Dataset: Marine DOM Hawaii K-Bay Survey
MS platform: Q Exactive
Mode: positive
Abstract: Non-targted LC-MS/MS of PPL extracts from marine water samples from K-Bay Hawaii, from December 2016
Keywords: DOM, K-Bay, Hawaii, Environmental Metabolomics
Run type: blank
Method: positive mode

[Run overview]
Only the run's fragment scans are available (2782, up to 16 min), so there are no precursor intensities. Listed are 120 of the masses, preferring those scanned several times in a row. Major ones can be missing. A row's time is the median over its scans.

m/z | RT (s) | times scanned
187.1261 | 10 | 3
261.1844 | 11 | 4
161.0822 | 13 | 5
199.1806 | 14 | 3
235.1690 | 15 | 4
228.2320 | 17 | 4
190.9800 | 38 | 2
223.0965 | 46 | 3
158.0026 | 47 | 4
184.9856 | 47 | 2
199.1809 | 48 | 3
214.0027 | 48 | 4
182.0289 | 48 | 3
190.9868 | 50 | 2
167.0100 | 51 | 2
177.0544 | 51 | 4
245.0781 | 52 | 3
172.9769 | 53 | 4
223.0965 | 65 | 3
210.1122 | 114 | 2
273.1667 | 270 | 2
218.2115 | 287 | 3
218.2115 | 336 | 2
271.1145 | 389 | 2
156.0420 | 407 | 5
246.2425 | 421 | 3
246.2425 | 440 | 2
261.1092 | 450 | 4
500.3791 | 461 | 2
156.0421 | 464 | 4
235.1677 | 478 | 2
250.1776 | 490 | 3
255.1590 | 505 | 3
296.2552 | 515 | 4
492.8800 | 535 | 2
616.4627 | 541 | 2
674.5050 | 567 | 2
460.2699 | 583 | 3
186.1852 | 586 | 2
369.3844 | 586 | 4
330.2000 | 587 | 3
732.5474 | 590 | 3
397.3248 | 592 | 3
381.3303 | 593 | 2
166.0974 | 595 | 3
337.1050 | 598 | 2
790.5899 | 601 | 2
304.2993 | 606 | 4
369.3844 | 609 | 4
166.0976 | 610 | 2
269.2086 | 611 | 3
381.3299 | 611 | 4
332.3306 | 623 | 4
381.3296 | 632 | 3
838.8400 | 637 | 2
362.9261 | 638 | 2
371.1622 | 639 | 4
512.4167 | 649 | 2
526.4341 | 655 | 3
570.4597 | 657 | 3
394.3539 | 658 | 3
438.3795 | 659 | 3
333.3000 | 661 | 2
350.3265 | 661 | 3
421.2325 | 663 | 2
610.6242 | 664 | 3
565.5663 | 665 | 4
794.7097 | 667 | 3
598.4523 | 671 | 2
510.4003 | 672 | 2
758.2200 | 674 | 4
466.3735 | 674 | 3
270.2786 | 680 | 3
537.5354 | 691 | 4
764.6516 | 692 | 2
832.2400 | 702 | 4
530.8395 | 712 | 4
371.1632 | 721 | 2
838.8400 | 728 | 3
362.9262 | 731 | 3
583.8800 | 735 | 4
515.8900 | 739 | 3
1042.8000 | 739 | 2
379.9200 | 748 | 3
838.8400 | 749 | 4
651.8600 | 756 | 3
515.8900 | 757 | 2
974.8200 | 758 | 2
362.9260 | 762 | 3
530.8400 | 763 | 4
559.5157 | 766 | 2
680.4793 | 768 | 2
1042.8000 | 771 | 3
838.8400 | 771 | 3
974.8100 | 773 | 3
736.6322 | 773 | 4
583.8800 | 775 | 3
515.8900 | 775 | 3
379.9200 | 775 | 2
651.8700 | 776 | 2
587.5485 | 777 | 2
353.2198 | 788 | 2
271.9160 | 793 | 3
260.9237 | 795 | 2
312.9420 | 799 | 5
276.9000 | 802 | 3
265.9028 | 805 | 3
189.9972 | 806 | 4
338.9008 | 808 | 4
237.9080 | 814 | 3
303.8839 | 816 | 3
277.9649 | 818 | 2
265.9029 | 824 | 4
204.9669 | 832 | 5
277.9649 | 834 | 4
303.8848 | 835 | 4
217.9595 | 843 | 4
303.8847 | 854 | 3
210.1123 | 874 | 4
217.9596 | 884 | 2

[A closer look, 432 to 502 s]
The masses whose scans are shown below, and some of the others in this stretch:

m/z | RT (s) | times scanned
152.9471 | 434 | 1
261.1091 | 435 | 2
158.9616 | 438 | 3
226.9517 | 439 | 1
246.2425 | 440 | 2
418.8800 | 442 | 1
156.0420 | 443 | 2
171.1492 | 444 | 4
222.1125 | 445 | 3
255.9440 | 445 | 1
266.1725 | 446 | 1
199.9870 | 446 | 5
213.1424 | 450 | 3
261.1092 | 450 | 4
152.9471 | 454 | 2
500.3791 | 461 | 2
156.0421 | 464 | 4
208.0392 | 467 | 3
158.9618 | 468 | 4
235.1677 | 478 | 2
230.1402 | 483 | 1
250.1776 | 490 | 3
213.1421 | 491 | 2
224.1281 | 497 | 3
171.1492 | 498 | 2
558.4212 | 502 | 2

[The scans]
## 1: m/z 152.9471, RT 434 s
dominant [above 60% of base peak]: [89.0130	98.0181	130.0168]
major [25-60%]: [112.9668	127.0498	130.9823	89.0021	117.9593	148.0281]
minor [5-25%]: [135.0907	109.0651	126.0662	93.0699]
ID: Formula: undetermined. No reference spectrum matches.

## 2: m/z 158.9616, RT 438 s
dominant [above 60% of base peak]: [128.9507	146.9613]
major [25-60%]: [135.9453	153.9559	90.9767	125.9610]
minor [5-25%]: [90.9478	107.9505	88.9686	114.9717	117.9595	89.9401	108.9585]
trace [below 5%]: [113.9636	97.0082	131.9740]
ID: Likely salt cluster ion.

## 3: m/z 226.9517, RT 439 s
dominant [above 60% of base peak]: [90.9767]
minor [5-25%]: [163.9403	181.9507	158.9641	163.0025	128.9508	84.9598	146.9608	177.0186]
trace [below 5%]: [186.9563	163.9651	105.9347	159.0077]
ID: Likely salt cluster ion.

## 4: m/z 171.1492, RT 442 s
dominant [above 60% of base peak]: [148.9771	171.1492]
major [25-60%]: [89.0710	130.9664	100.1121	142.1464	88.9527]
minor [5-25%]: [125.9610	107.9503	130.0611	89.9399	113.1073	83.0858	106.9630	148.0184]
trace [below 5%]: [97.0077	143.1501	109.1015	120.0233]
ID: Ion C9H19N2O+, likely [M+H]+ of C9H18N2O; structure open. Some main peaks are unassigned, so the spectrum may be mixed.

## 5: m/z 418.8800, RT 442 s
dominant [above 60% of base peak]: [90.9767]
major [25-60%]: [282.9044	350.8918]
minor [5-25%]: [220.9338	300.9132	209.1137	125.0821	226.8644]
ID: Likely inorganic or metal-containing ion.

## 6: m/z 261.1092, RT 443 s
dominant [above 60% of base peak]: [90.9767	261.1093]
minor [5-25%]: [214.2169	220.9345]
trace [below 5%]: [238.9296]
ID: Likely inorganic or metal-containing ion.

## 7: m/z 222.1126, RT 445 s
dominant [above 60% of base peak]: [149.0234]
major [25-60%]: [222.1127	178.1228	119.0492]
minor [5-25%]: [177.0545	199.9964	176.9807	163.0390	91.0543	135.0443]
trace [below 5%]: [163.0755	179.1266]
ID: Ion formula probably C12H16NO3+.
Fragment ions: m/z 91.0543 C7H7+; m/z 119.0492 C8H7O+; m/z 135.0443 C8H7O2+; m/z 149.0234 C8H5O3+; m/z 163.0390 C9H7O3+; m/z 163.0755 C10H11O2+; m/z 177.0545 C10H9O3+; m/z 178.1228 C11H16NO+; m/z 222.1127 C12H16NO3+ (precursor)

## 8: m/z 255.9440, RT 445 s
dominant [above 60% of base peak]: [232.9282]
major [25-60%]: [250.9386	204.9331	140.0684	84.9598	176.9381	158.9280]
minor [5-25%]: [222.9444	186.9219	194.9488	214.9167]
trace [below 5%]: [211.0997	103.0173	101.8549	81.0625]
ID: Likely inorganic or metal-containing ion.

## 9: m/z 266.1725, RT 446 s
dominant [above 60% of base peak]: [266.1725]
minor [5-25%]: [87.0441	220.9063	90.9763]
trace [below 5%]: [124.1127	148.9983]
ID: Ion formula probably C13H25NNaO3+. This ion alone may not settle the call.

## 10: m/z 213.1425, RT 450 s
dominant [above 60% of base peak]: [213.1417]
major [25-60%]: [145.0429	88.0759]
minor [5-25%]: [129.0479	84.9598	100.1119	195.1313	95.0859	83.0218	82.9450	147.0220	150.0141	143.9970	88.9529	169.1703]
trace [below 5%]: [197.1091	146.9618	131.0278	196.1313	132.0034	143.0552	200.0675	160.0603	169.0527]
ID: Mass differences fit H2O to 195.1313. Formula: undetermined. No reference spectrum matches.

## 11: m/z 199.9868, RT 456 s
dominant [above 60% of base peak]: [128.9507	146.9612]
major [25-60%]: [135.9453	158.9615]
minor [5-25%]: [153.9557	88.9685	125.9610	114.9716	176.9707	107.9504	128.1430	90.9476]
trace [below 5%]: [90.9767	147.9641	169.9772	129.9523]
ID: Likely inorganic or metal-containing ion.

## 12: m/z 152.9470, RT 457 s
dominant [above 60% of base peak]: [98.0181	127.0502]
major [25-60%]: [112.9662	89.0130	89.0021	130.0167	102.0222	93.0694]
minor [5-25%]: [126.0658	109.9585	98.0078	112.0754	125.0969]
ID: Formula: undetermined. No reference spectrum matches.

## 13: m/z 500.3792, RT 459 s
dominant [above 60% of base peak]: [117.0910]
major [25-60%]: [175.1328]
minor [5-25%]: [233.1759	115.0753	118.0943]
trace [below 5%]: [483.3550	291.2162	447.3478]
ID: [M+NH4]+ of C24H50O9, probably PPG (8), CC(O)COC(C)COC(C)COC(C)COC(C)COC(C)COC(C)COC(C)CO.
Possible structures for C24H50O9 [M+NH4]+ (probability): PPG (8), CC(O)COC(C)COC(C)COC(C)COC(C)COC(C)COC(C)COC(C)CO 76%; OCCCOCCCOCCCOCCCOCCCOCCCOCCCOCCCO 5%; CC(O)COC(C)COC(C)COC(C)COCC(C)OCC(C)OCC(C)OCC(C)O 4%; other 15%
Fragment ions: m/z 115.0753 C6H11O2+; m/z 117.0910 C6H13O2+; m/z 175.1328 C9H19O3+; m/z 233.1759 C12H25O4+; m/z 483.3550 C24H51O9+

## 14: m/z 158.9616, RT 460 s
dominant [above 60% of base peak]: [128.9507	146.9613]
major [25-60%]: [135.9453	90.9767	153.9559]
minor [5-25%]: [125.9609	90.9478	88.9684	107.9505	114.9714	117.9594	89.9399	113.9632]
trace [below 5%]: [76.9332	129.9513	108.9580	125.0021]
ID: Likely salt cluster ion.

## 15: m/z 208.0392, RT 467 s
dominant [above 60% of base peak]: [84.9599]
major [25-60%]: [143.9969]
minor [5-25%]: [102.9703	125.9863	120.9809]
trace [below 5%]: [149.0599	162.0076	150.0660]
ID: Probably not a sample metabolite as such: calcium adduct ion, CaC7H10N3O2+.

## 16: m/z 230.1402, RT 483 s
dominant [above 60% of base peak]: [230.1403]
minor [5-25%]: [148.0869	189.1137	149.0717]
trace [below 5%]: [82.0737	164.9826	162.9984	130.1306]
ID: Composition C12H16N5+; not identified further. A better scan would help confirm this.
Fragment ions: m/z 148.0869 C8H10N3+; m/z 189.1137 C10H13N4+; m/z 230.1403 C12H16N5+ (precursor)

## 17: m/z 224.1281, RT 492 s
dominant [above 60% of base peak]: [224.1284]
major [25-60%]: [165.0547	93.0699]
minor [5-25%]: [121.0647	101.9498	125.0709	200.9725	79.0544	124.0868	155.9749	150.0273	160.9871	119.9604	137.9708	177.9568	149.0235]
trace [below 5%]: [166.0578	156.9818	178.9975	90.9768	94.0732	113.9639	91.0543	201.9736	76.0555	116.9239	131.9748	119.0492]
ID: Composition C12H18NO3+; not identified further.

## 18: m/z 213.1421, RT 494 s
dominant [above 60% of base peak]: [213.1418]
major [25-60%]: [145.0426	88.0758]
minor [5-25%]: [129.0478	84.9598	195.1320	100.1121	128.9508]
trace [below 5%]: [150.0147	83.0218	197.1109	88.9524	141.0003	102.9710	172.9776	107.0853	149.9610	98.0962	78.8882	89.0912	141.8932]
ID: Mass differences fit H2O to 195.1320. Formula: undetermined. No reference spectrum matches.

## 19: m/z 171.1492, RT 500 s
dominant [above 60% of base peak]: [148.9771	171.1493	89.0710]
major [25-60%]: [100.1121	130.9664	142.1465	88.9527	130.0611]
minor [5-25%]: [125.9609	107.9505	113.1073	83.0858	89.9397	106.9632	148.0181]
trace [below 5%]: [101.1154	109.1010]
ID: Ion C9H19N2O+, likely [M+H]+ of C9H18N2O; structure open.

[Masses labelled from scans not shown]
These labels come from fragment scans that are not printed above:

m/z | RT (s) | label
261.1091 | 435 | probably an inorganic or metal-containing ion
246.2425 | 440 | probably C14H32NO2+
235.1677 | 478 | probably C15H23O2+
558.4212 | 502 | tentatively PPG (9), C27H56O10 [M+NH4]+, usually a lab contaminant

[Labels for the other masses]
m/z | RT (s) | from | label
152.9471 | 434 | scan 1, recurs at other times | unassigned (perhaps background, or a peak's tail)
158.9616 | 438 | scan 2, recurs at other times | probably a salt cluster ion (perhaps background, or a peak's tail)
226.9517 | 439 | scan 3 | probably a salt cluster ion
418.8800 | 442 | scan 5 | probably an inorganic or metal-containing ion
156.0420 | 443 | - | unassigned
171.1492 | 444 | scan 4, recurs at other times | probably C9H18N2O [M+H]+ (the spectrum may be mixed) (perhaps background, or a peak's tail)
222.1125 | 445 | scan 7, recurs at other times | tentatively C12H16NO3+ (perhaps background, or a peak's tail)
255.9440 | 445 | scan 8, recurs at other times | probably an inorganic or metal-containing ion (perhaps background, or a peak's tail)
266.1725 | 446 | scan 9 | tentatively C13H25NNaO3+
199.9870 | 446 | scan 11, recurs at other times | probably an inorganic or metal-containing ion (perhaps background, or a peak's tail)
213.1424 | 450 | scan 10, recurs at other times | unassigned (perhaps background, or a peak's tail)
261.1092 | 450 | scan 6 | probably an inorganic or metal-containing ion
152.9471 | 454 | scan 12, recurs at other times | unassigned (perhaps background, or a peak's tail)
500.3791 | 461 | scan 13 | likely PPG (8), C24H50O9 [M+NH4]+, usually a lab contaminant
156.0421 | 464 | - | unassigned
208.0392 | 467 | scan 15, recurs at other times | probably a calcium adduct ion (perhaps background, or a peak's tail)
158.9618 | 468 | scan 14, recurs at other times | probably a salt cluster ion (perhaps background, or a peak's tail)
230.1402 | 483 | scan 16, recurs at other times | probably C12H16N5+ (perhaps background, or a peak's tail)
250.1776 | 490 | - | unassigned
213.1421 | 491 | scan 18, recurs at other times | unassigned (perhaps background, or a peak's tail)
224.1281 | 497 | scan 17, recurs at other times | probably C12H18NO3+ (perhaps background, or a peak's tail)
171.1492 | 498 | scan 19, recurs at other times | probably C9H18N2O [M+H]+ (perhaps background, or a peak's tail)